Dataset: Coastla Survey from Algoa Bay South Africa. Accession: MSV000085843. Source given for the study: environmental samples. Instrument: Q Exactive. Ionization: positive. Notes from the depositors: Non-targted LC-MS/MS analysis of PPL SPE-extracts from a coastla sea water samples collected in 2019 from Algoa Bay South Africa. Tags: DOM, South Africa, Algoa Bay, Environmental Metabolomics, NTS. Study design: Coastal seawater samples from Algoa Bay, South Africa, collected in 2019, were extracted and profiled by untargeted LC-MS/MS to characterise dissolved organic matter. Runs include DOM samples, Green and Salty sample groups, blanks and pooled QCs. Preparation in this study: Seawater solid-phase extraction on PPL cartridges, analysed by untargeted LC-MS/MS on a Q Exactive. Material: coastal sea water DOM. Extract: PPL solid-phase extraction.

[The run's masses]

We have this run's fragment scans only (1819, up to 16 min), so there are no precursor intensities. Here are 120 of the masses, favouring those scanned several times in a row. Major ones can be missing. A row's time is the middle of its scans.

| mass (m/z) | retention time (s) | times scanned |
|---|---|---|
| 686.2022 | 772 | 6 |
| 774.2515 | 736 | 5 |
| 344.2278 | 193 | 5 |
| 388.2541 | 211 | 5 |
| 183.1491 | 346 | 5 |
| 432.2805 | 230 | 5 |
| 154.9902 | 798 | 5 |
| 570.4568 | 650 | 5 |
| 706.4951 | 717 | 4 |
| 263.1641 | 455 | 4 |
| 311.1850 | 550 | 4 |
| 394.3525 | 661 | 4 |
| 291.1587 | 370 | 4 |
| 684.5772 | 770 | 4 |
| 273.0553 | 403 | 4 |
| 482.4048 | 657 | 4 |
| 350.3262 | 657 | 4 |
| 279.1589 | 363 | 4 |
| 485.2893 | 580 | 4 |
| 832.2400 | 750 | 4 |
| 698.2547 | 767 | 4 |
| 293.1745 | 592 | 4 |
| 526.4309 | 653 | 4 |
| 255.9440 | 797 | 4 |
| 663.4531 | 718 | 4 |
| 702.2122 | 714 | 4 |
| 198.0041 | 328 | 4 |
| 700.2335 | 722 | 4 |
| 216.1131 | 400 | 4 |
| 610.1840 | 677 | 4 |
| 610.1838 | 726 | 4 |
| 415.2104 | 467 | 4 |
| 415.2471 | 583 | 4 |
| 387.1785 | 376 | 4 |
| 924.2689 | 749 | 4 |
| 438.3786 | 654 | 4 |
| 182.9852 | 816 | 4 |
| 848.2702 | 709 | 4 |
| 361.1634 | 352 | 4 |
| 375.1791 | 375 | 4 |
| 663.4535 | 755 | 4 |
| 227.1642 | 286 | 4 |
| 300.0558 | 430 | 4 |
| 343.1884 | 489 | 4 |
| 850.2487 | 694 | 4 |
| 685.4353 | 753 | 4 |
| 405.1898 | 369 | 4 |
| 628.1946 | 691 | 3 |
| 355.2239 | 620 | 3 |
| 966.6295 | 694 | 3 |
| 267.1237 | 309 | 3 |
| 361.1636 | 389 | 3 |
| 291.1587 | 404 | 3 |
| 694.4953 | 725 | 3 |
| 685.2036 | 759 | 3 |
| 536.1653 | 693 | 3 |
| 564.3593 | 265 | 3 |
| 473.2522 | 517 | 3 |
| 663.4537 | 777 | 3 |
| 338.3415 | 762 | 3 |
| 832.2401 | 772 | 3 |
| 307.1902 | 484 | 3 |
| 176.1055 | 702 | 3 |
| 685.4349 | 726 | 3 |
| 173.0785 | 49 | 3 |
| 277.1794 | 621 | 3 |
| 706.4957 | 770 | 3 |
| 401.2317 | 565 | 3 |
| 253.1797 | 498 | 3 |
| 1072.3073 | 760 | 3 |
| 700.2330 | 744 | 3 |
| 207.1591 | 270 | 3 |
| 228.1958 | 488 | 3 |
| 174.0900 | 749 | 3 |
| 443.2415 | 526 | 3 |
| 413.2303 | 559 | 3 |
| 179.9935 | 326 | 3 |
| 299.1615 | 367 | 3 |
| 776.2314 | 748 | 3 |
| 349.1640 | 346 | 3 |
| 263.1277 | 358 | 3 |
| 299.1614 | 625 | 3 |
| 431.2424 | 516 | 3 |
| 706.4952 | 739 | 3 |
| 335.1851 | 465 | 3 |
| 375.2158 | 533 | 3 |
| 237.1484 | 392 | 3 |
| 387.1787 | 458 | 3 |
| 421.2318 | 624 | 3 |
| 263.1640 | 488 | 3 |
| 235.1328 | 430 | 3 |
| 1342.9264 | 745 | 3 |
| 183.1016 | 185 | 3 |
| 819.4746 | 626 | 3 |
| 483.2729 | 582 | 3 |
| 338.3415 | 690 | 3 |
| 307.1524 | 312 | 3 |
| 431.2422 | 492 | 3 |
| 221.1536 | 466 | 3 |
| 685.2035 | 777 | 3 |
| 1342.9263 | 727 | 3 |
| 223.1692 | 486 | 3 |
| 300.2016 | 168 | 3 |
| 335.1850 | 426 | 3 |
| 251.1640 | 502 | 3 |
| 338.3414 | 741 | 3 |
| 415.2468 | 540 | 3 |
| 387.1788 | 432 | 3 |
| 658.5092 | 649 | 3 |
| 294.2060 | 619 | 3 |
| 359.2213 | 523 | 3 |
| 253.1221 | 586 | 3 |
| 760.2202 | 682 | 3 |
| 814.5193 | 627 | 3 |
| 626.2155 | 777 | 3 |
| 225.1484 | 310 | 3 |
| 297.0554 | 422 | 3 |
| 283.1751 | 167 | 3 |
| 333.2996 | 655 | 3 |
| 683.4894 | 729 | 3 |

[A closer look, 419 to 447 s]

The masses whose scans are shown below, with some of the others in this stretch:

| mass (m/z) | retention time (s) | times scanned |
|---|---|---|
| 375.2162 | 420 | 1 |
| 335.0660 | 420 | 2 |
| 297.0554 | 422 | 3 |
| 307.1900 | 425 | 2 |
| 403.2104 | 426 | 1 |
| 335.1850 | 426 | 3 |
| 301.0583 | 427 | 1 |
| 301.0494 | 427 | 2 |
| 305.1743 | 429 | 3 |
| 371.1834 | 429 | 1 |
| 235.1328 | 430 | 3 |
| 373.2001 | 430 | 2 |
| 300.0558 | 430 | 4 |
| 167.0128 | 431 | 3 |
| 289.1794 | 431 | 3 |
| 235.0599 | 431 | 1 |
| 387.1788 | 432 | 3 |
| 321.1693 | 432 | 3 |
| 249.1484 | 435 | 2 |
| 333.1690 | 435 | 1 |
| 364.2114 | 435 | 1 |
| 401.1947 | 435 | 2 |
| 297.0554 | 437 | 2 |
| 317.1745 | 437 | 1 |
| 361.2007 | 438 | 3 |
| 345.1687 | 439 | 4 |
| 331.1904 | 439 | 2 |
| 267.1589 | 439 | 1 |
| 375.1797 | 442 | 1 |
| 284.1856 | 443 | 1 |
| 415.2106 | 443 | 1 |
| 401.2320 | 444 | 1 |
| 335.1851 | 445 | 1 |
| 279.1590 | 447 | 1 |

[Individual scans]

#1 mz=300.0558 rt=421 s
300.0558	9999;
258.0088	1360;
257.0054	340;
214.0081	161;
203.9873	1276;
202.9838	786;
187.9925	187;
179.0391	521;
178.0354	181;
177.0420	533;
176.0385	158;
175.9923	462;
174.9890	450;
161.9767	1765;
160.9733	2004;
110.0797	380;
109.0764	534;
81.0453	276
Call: Mass differences fit C3H6 to 258.0088. By mass alone: 81.0453 C4H5N2+.

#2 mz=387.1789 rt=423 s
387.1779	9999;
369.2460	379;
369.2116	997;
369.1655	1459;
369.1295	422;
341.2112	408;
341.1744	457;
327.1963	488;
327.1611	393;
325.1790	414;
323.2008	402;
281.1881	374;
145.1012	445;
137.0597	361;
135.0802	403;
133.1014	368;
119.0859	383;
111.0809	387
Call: Best ion formula, uncertain: C20H28NaO6+. A better scan would help confirm this. Estimated probability 0.73.
Fragment ions: 111.0809: C7H11O+; 119.0859: C9H11+; 137.0597: C8H9O2+; 281.1881: C18H26NaO+ (C2H2O5 lost); 325.1790: C19H26NaO3+ (CH2O3 lost); 387.1779: C20H28NaO6+ precursor

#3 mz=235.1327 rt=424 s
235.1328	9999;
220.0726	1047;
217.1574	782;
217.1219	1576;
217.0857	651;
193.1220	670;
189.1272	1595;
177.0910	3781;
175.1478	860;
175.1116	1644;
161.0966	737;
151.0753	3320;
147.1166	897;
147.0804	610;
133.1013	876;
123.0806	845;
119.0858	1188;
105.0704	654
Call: C14H19O3+; most likely C14H18O3 as [M+H]+. No structure assigned. Estimated probability 0.75.
Fragment ions: 105.0704: C8H9+ (C6H10O3 lost); 119.0858: C9H11+ (C5H8O3 lost); 123.0806: C8H11O+ (C6H8O2 lost); 147.0804: C10H11O+ (C4H8O2 lost); 147.1166: C11H15+ (C3H4O3 lost); 151.0753: C9H11O2+ (C5H8O lost); 161.0966: C11H13O+ (C3H6O2 lost); 175.1116: C12H15O+ (C2H4O2 lost); 177.0910: C11H13O2+ (C3H6O lost); 189.1272: C13H17O+ (CH2O2 lost); 193.1220: C12H17O2+ (C2H2O lost); 217.1219: C14H17O2+ (H2O lost); 235.1328: C14H19O3+ precursor

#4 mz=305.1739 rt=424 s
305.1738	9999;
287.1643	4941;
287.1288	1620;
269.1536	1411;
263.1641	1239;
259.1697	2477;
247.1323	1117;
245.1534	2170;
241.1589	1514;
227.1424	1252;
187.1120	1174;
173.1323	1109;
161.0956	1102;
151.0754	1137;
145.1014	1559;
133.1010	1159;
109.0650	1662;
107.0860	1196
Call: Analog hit: parthenolide | C=C1C(=O)OC2C1CCC(C)=CCCC1(C)OC21 | [M+H]+ | delta +56.0262 | +C3H4O. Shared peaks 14, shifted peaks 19. Formula C18H24O4, [M+H]+. The scaffold is a hypothesis.
Fragment ions: 107.0860: C8H11+ (C10H14O4 lost); 109.0650: C7H9O+ (C11H16O3 lost); 151.0754: C9H11O2+ (C9H14O2 lost); 161.0956: C11H13O+ (C7H12O3 lost); 187.1120: C13H15O+ (C5H10O3 lost); 241.1589: C17H21O+ (CH2O2 + H2O lost); 245.1534: C16H21O2+ (C2H4O2 lost); 259.1697: C17H23O2+ (CH2O2 lost); 269.1536: C18H21O2+ (2 H2O lost); 287.1643: C18H23O3+ (H2O lost); 305.1738: C18H25O4+ precursor

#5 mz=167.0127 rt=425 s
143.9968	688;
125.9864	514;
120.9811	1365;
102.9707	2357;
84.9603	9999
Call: Likely inorganic or metal-containing ion. Estimated probability 0.80.

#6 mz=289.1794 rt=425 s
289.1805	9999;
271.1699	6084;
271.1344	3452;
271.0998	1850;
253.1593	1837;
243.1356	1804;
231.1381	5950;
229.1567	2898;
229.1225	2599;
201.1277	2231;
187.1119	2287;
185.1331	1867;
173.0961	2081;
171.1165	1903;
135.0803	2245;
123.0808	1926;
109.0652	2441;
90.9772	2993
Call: Composition C18H25O3+; not identified further. Estimated probability 0.98.
Ranked candidates for C18H24O3 [M+H]+: CC(=O)C=CC=C(C)C=CC1=C(C)C(=O)C(O)CC1(C)C (25%); something else (75%)
Fragment ions: 109.0652: C7H9O+ (C11H16O2 lost); 123.0808: C8H11O+ (C10H14O2 lost); 171.1165: C13H15+ (C5H10O3 lost); 173.0961: C12H13O+ (C6H12O2 lost); 185.1331: C14H17+ (C4H8O3 lost); 187.1119: C13H15O+ (C5H10O2 lost); 201.1277: C14H17O+ (C4H8O2 lost); 229.1225: C15H17O2+ (C3H8O lost); 231.1381: C15H19O2+ (C3H6O lost); 253.1593: C18H21O+ (2 H2O lost); 271.1699: C18H23O2+ (H2O lost); 289.1805: C18H25O3+ precursor

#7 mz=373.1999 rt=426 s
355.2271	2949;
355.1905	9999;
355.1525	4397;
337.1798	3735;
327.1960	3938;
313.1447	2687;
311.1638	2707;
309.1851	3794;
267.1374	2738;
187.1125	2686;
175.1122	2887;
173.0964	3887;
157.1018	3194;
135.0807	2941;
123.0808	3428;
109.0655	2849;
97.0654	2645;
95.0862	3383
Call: Best ion formula, uncertain: C22H29O5+. Estimated probability 0.82.
Fragment ions: 95.0862: C7H11+; 97.0654: C6H9O+; 109.0655: C7H9O+; 123.0808: C8H11O+; 157.1018: C12H13+; 173.0964: C12H13O+; 175.1122: C12H15O+ (C10H14O4 lost); 187.1125: C13H15O+ (C9H14O4 lost); 309.1851: C21H25O2+ (CH2O2 + H2O lost); 313.1447: C19H21O4+ (C3H8O lost); 327.1960: C21H27O3+ (CH2O2 lost); 337.1798: C22H25O3+ (2 H2O lost); 355.1905: C22H27O4+ (H2O lost)

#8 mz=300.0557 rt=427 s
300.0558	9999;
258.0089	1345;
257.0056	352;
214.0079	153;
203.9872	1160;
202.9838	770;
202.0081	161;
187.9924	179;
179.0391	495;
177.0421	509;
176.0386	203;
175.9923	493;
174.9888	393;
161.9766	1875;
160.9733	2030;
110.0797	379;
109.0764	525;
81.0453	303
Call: Mass differences fit C3H6 to 258.0089. By mass alone: 81.0453 C4H5N2+.

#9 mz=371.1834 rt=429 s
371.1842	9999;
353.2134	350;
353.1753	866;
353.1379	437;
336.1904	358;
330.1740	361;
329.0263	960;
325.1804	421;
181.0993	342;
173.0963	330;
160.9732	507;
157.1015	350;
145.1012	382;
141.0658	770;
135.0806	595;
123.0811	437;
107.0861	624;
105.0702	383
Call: C20H28NaO5+; most likely C20H28O5 as [M+Na]+. No structure assigned. Another ion of the same compound would help confirm this. Estimated probability 0.74.
Fragment ions: 105.0702: C8H9+; 107.0861: C8H11+; 123.0811: C8H11O+; 157.1015: C12H13+; 173.0963: C12H13O+ (C8H15NaO4 lost); 371.1842: C20H28NaO5+ precursor

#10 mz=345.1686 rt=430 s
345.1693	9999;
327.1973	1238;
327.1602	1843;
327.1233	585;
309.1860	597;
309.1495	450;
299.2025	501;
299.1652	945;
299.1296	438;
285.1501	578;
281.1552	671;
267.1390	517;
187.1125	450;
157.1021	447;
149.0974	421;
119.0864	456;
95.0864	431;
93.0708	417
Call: Best ion formula, uncertain: C20H25O5+. Estimated probability 0.84.
Fragment ions: 93.0708: C7H9+; 95.0864: C7H11+; 119.0864: C9H11+; 149.0974: C10H13O+ (C10H12O4 lost); 157.1021: C12H13+ (C8H12O5 lost); 187.1125: C13H15O+ (C7H10O4 lost); 267.1390: C18H19O2+ (C2H6O3 lost); 281.1552: C19H21O2+ (CH2O2 + H2O lost); 285.1501: C18H21O3+ (C2H4O2 lost); 299.1652: C19H23O3+ (CH2O2 lost); 309.1495: C20H21O3+ (2 H2O lost); 327.1602: C20H23O4+ (H2O lost); 345.1693: C20H25O5+ precursor

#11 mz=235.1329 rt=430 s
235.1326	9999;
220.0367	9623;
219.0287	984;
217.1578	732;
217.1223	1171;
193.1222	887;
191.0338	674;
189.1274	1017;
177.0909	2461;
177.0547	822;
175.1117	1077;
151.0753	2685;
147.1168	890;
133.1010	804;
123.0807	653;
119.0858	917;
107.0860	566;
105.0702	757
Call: Composition C14H19O3+; not identified further.

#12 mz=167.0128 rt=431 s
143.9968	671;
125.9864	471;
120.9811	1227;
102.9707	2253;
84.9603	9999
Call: Likely inorganic or metal-containing ion. Estimated probability 0.80.

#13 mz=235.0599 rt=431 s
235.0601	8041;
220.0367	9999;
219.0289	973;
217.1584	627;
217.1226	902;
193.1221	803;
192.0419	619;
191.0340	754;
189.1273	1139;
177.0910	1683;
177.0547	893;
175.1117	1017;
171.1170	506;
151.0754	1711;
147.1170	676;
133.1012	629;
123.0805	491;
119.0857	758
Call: C12H11O5+; most likely C12H10O5 as [M+H]+. No structure assigned. Estimated probability 0.95.
Fragment ions: 119.0857: C9H11+ (C3O5 lost); 151.0754: C9H11O2+ (C3O3 lost); 177.0547: C10H9O3+ (C2H2O2 lost); 191.0340: C10H7O4+ (C2H4O lost); 219.0289: C11H7O5+ (CH4 lost); 220.0367: C11H8O5+•; 235.0601: C12H11O5+ precursor

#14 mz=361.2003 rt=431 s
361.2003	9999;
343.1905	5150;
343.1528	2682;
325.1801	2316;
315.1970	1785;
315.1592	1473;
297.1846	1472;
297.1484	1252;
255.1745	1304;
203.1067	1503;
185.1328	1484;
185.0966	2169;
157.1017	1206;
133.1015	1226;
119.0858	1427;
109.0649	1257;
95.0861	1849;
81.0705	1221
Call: Composition C21H29O5+; not identified further. Estimated probability 1.00.
Ranked candidates for C21H28O5 [M+H]+: Cortisone, CC12CCC(=O)C=C1CCC1C2C(=O)CC2(C)C1CCC2(O)C(=O)CO (26%); something else (74%)
Fragment ions: 81.0705: C6H9+; 95.0861: C7H11+; 109.0649: C7H9O+; 119.0858: C9H11+; 157.1017: C12H13+; 185.0966: C13H13O+ (C8H16O4 lost); 185.1328: C14H17+ (C7H12O5 lost); 203.1067: C13H15O2+ (C8H14O3 lost); 255.1745: C18H23O+ (C3H6O4 lost); 297.1484: C19H21O3+; 315.1592: C19H23O4+ (C2H6O lost); 315.1970: C20H27O3+ (CH2O2 lost); 325.1801: C21H25O3+ (2 H2O lost); 343.1905: C21H27O4+ (H2O lost); 361.2003: C21H29O5+ precursor

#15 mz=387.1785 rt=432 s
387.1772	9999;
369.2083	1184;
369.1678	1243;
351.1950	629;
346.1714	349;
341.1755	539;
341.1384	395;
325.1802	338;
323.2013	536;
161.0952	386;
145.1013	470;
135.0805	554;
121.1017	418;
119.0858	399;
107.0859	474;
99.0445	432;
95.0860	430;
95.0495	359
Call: C20H28NaO6+; most likely C20H28O6 as [M+Na]+. No structure assigned. A better scan would help confirm this. Estimated probability 0.79.
Fragment ions: 95.0495: C6H7O+; 95.0860: C7H11+; 99.0445: C5H7O2+; 107.0859: C8H11+; 119.0858: C9H11+; 369.1678: C20H26NaO5+ (H2O lost); 387.1772: C20H28NaO6+ precursor

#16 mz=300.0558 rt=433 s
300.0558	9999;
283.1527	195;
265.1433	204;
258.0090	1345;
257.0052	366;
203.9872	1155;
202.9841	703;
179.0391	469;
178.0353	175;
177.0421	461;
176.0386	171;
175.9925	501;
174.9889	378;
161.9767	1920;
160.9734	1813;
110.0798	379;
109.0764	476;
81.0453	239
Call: Mass differences fit C3H6 to 258.0090. By mass alone: 81.0453 C4H5N2+.

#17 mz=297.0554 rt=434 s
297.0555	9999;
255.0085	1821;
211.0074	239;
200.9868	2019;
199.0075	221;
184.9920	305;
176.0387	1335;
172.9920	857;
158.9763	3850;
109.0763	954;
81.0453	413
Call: [M+H]+ of imazalil (C14H14Cl2N2O); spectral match. C=CCOC(Cn1ccnc1)c1ccc(Cl)cc1Cl. Class: Benzenoids > Benzene and substituted derivatives.
Fragment ions: 81.0453: C4H5N2+; 109.0763: C6H9N2+ (C8H6Cl2O lost); 158.9763: C7H5Cl2+ (C7H10N2O lost); 172.9920: C8H7Cl2+ (C6H8N2O lost); 176.0387: C11H9Cl+•; 184.9920: C9H7Cl2+ (C5H8N2O lost); 199.0075: C10H9Cl2+ (C4H6N2O lost); 200.9868: C9H7Cl2O+ (C5H8N2 lost); 211.0074: C11H9Cl2+ (C3H6N2O lost); 255.0085: C11H9Cl2N2O+ (C3H6 lost); 297.0555: C14H15Cl2N2O+ precursor

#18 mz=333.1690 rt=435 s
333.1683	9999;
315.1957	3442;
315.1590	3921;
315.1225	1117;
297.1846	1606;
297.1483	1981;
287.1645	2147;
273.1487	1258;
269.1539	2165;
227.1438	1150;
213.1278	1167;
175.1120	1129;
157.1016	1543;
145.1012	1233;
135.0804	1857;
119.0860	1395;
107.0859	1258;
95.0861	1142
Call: Mass differences fit H2O to 315.1590, 2 H2O to 297.1483, CH2O2 to 287.1645, CH2O2 + H2O to 269.1539. By mass alone: 157.1016 C12H13+, 119.0860 C9H11+, 107.0859 C8H11+, 95.0861 C7H11+.

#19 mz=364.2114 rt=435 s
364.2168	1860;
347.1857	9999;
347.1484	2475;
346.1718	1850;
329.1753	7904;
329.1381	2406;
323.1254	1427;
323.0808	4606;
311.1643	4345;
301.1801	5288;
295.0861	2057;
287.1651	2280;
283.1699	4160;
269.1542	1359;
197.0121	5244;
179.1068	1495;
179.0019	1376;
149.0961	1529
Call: Composition C20H30NO5+; not identified further. Estimated probability 0.99.
Fragment ions: 149.0961: C10H13O+; 179.1068: C11H15O2+ (C9H15NO3 lost); 269.1542: C18H21O2+; 283.1699: C19H23O2+; 287.1651: C18H23O3+ (C2H7NO2 lost); 301.1801: C19H25O3+ (CH5NO2 lost); 311.1643: C20H23O3+ (2 H2O + NH3 lost); 329.1753: C20H25O4+ (H2O + NH3 lost); 347.1857: C20H27O5+ (NH3 lost); 364.2168: C20H30NO5+ precursor

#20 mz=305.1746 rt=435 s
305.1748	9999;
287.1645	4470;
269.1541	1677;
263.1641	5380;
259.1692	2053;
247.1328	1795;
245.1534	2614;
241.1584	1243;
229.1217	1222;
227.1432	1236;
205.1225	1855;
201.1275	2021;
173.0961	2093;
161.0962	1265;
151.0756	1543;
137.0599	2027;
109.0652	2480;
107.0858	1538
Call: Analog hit: Dihydroartemisinin | CC1CCC2C(C)C(O)OC3OC4(C)CCC1C32OO4 | [M+H-2H2O]+ | delta +56.0262 | +C3H4O. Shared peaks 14, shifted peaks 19. That gives C18H25O4+. The link is tentative.
Fragment ions: 107.0858: C8H11+ (C10H14O4 lost); 109.0652: C7H9O+ (C11H16O3 lost); 137.0599: C8H9O2+ (C10H16O2 lost); 151.0756: C9H11O2+ (C9H14O2 lost); 161.0962: C11H13O+ (C7H12O3 lost); 173.0961: C12H13O+ (C6H12O3 lost); 201.1275: C14H17O+ (C4H8O3 lost); 205.1225: C13H17O2+ (C5H8O2 lost); 227.1432: C16H19O+ (C2H6O3 lost); 241.1584: C17H21O+ (CH2O2 + H2O lost); 245.1534: C16H21O2+ (C2H4O2 lost); 247.1328: C15H19O3+ (C3H6O lost); 259.1692: C17H23O2+ (CH2O2 lost); 269.1541: C18H21O2+ (2 H2O lost); 287.1645: C18H23O3+ (H2O lost); 305.1748: C18H25O4+ precursor

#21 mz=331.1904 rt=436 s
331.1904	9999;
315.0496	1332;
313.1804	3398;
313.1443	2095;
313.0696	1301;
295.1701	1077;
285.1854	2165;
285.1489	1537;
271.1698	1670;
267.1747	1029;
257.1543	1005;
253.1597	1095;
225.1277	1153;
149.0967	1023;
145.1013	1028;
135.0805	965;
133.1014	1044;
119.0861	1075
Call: Composition C20H27O4+; not identified further. Estimated probability 1.00.
Fragment ions: 119.0861: C9H11+; 149.0967: C10H13O+ (C10H14O3 lost); 225.1277: C16H17O+ (C4H10O3 lost); 253.1597: C18H21O+ (C2H6O3 lost); 257.1543: C17H21O2+ (C3H6O2 lost); 267.1747: C19H23O+ (CH2O2 + H2O lost); 271.1698: C18H23O2+ (C2H4O2 lost); 285.1489: C18H21O3+ (C2H6O lost); 285.1854: C19H25O2+ (CH2O2 lost); 295.1701: C20H23O2+ (2 H2O lost); 313.1804: C20H25O3+ (H2O lost); 331.1904: C20H27O4+ precursor

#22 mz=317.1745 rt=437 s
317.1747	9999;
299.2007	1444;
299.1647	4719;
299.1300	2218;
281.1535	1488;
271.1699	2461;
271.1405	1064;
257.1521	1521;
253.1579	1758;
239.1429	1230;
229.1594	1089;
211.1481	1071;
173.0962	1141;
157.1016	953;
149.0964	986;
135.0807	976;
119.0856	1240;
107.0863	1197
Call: Composition C19H25O4+; not identified further. Estimated probability 0.99.
Fragment ions: 107.0863: C8H11+; 119.0856: C9H11+ (C10H14O4 lost); 149.0964: C10H13O+ (C9H12O3 lost); 157.1016: C12H13+ (C7H12O4 lost); 173.0962: C12H13O+ (C7H12O3 lost); 211.1481: C16H19+ (C3H6O4 lost); 229.1594: C16H21O+ (C3H4O3 lost); 239.1429: C17H19O+ (C2H6O3 lost); 271.1699: C18H23O2+ (CH2O2 lost); 281.1535: C19H21O2+ (2 H2O lost); 299.1647: C19H23O3+ (H2O lost); 317.1747: C19H25O4+ precursor

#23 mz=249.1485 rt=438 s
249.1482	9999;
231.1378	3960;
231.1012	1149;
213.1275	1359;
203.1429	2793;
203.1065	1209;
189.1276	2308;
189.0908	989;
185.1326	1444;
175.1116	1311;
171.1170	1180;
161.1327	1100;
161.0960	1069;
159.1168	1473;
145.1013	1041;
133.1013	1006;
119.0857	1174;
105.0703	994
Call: Composition C15H21O3+; not identified further. Estimated probability 1.00. Class: Prenol lipids.
Fragment ions: 105.0703: C8H9+ (C7H12O3 lost); 119.0857: C9H11+ (C6H10O3 lost); 161.0960: C11H13O+ (C4H8O2 lost); 161.1327: C12H17+ (C3H4O3 lost); 171.1170: C13H15+ (C2H6O3 lost); 175.1116: C12H15O+ (C3H6O2 lost); 185.1326: C14H17+ (CH2O2 + H2O lost); 189.0908: C12H13O2+ (C3H8O lost); 189.1276: C13H17O+ (C2H4O2 lost); 203.1065: C13H15O2+ (C2H6O lost); 203.1429: C14H19O+ (CH2O2 lost); 213.1275: C15H17O+ (2 H2O lost); 231.1378: C15H19O2+ (H2O lost); 249.1482: C15H21O3+ precursor

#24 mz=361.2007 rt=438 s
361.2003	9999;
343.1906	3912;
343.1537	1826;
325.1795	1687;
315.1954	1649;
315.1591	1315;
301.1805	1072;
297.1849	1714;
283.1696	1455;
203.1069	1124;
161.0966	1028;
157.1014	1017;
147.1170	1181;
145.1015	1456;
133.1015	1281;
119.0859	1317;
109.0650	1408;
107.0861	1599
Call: Composition C21H29O5+; not identified further. Estimated probability 1.00.
Fragment ions: 107.0861: C8H11+; 109.0650: C7H9O+; 119.0859: C9H11+; 147.1170: C11H15+; 157.1014: C12H13+; 161.0966: C11H13O+; 203.1069: C13H15O2+ (C8H14O3 lost); 283.1696: C19H23O2+ (C2H6O3 lost); 297.1849: C20H25O2+ (CH2O2 + H2O lost); 301.1805: C19H25O3+ (C2H4O2 lost); 315.1591: C19H23O4+ (C2H6O lost); 315.1954: C20H27O3+ (CH2O2 lost); 343.1906: C21H27O4+ (H2O lost); 361.2003: C21H29O5+ precursor

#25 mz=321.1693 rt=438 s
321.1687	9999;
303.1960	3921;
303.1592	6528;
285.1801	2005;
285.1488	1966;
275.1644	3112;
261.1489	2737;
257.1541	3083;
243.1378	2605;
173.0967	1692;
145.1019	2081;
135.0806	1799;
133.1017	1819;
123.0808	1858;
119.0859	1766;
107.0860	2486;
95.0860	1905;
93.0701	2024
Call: C18H25O5+; most likely C18H24O5 as [M+H]+. No structure assigned. Estimated probability 0.89.
Fragment ions: 93.0701: C7H9+; 95.0860: C7H11+; 107.0860: C8H11+; 119.0859: C9H11+; 123.0808: C8H11O+ (C10H14O4 lost); 173.0967: C12H13O+ (C6H12O4 lost); 243.1378: C16H19O2+ (C2H6O3 lost); 257.1541: C17H21O2+ (CH2O2 + H2O lost); 261.1489: C16H21O3+ (C2H4O2 lost); 275.1644: C17H23O3+ (CH2O2 lost); 285.1488: C18H21O3+ (2 H2O lost); 303.1592: C18H23O4+ (H2O lost); 321.1687: C18H25O5+ precursor

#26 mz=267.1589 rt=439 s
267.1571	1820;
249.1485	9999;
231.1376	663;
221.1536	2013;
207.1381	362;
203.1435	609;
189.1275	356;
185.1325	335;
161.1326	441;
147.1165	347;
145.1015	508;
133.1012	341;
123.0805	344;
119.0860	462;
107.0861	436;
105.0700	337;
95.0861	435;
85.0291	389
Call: Composition C15H23O4+; not identified further. Estimated probability 1.00. Class: Prenol lipids.
Fragment ions: 95.0861: C7H11+ (C8H12O4 lost); 107.0861: C8H11+ (C7H12O4 lost); 119.0860: C9H11+ (C6H12O4 lost); 161.1326: C12H17+ (C3H6O4 lost); 203.1435: C14H19O+ (CH2O2 + H2O lost); 221.1536: C14H21O2+ (CH2O2 lost); 231.1376: C15H19O2+ (2 H2O lost); 249.1485: C15H21O3+ (H2O lost); 267.1571: C15H23O4+ precursor

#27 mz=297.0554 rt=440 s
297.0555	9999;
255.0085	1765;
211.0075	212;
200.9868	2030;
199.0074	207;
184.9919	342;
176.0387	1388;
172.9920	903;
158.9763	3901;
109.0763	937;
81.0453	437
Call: [M+H]+ of imazalil (C14H14Cl2N2O); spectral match. C=CCOC(Cn1ccnc1)c1ccc(Cl)cc1Cl. Belongs to Benzenoids > Benzene and substituted derivatives.
Fragment ions: 81.0453: C4H5N2+; 109.0763: C6H9N2+ (C8H6Cl2O lost); 158.9763: C7H5Cl2+ (C7H10N2O lost); 172.9920: C8H7Cl2+ (C6H8N2O lost); 176.0387: C11H9Cl+•; 184.9919: C9H7Cl2+ (C5H8N2O lost); 199.0074: C10H9Cl2+ (C4H6N2O lost); 200.9868: C9H7Cl2O+ (C5H8N2 lost); 211.0075: C11H9Cl2+ (C3H6N2O lost); 255.0085: C11H9Cl2N2O+ (C3H6 lost); 297.0555: C14H15Cl2N2O+ precursor

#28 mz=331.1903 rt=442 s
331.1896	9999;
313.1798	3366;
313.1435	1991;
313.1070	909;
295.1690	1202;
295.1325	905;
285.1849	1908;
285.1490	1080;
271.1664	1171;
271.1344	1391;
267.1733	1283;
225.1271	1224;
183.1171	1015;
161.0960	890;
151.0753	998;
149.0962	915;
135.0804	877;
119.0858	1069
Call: Composition C20H27O4+; not identified further. Estimated probability 1.00.
Fragment ions: 119.0858: C9H11+; 149.0962: C10H13O+ (C10H14O3 lost); 151.0753: C9H11O2+ (C11H16O2 lost); 161.0960: C11H13O+ (C9H14O3 lost); 183.1171: C14H15+ (C6H12O4 lost); 225.1271: C16H17O+ (C4H10O3 lost); 271.1344: C17H19O3+ (C3H8O lost); 285.1490: C18H21O3+ (C2H6O lost); 285.1849: C19H25O2+ (CH2O2 lost); 295.1690: C20H23O2+ (2 H2O lost); 313.1798: C20H25O3+ (H2O lost); 331.1896: C20H27O4+ precursor

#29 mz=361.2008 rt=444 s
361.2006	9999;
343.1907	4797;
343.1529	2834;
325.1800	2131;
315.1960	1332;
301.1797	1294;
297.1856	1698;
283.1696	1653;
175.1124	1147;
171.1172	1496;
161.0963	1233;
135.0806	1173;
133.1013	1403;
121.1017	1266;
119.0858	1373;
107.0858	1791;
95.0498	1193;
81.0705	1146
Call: Composition C21H29O5+; not identified further. Estimated probability 1.00.
Fragment ions: 81.0705: C6H9+; 95.0498: C6H7O+; 107.0858: C8H11+; 119.0858: C9H11+; 161.0963: C11H13O+; 171.1172: C13H15+ (C8H14O5 lost); 175.1124: C12H15O+ (C9H14O4 lost); 283.1696: C19H23O2+ (C2H6O3 lost); 297.1856: C20H25O2+ (CH2O2 + H2O lost); 301.1797: C19H25O3+ (C2H4O2 lost); 315.1960: C20H27O3+ (CH2O2 lost); 325.1800: C21H25O3+ (2 H2O lost); 343.1907: C21H27O4+ (H2O lost); 361.2006: C21H29O5+ precursor

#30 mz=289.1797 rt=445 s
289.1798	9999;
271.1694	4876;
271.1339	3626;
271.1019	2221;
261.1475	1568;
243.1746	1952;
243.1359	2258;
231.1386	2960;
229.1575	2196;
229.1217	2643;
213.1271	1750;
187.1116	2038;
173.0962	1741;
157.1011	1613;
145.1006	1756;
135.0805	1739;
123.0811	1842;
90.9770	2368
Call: Composition C18H25O3+; not identified further. Estimated probability 0.99.
Fragment ions: 123.0811: C8H11O+ (C10H14O2 lost); 157.1011: C12H13+ (C6H12O3 lost); 173.0962: C12H13O+ (C6H12O2 lost); 187.1116: C13H15O+ (C5H10O2 lost); 213.1271: C15H17O+ (C3H8O2 lost); 231.1386: C15H19O2+ (C3H6O lost); 243.1746: C17H23O+ (CH2O2 lost); 271.1694: C18H23O2+ (H2O lost); 289.1798: C18H25O3+ precursor

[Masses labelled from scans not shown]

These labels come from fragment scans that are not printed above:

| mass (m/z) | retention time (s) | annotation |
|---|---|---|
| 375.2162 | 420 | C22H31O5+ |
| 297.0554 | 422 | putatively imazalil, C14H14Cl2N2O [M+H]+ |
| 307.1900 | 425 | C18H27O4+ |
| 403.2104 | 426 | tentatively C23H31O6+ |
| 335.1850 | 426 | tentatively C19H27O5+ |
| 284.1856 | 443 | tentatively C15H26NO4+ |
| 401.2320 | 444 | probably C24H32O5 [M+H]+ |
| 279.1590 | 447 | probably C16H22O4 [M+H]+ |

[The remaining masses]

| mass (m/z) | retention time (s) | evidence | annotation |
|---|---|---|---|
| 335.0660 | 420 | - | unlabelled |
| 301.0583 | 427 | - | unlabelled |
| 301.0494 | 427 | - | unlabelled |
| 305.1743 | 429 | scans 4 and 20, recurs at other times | probably C18H24O4 [M+H]+ (perhaps background, or a peak's tail) |
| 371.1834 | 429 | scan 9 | probably C20H28O5 [M+Na]+ |
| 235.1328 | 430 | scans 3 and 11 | probably C14H18O3 [M+H]+ |
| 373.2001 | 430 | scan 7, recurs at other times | tentatively C22H29O5+ (perhaps background, or a peak's tail) |
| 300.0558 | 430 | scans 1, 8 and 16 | unlabelled |
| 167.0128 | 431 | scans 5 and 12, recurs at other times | probably an inorganic or metal-containing ion (perhaps background, or a peak's tail) |
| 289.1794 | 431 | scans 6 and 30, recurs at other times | C18H25O3+ (perhaps background, or a peak's tail) |
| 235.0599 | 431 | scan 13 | probably C12H10O5 [M+H]+ |
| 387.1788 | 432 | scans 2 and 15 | probably C20H28O6 [M+Na]+ |
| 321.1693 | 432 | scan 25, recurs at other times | probably C18H24O5 [M+H]+ (perhaps background, or a peak's tail) |
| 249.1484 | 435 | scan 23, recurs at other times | C15H21O3+ (perhaps background, or a peak's tail) |
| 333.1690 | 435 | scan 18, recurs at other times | unlabelled (perhaps background, or a peak's tail) |
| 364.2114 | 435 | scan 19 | C20H30NO5+ |
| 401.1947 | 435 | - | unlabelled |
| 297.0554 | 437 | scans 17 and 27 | putatively imazalil, C14H14Cl2N2O [M+H]+ |
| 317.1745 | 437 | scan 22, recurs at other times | C19H25O4+ (perhaps background, or a peak's tail) |
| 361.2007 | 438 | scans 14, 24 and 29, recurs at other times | C21H29O5+ (perhaps background, or a peak's tail) |
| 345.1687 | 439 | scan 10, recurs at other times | tentatively C20H25O5+ (perhaps background, or a peak's tail) |
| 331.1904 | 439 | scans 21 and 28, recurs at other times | C20H27O4+ (perhaps background, or a peak's tail) |
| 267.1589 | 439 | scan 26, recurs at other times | C15H23O4+ (perhaps background, or a peak's tail) |
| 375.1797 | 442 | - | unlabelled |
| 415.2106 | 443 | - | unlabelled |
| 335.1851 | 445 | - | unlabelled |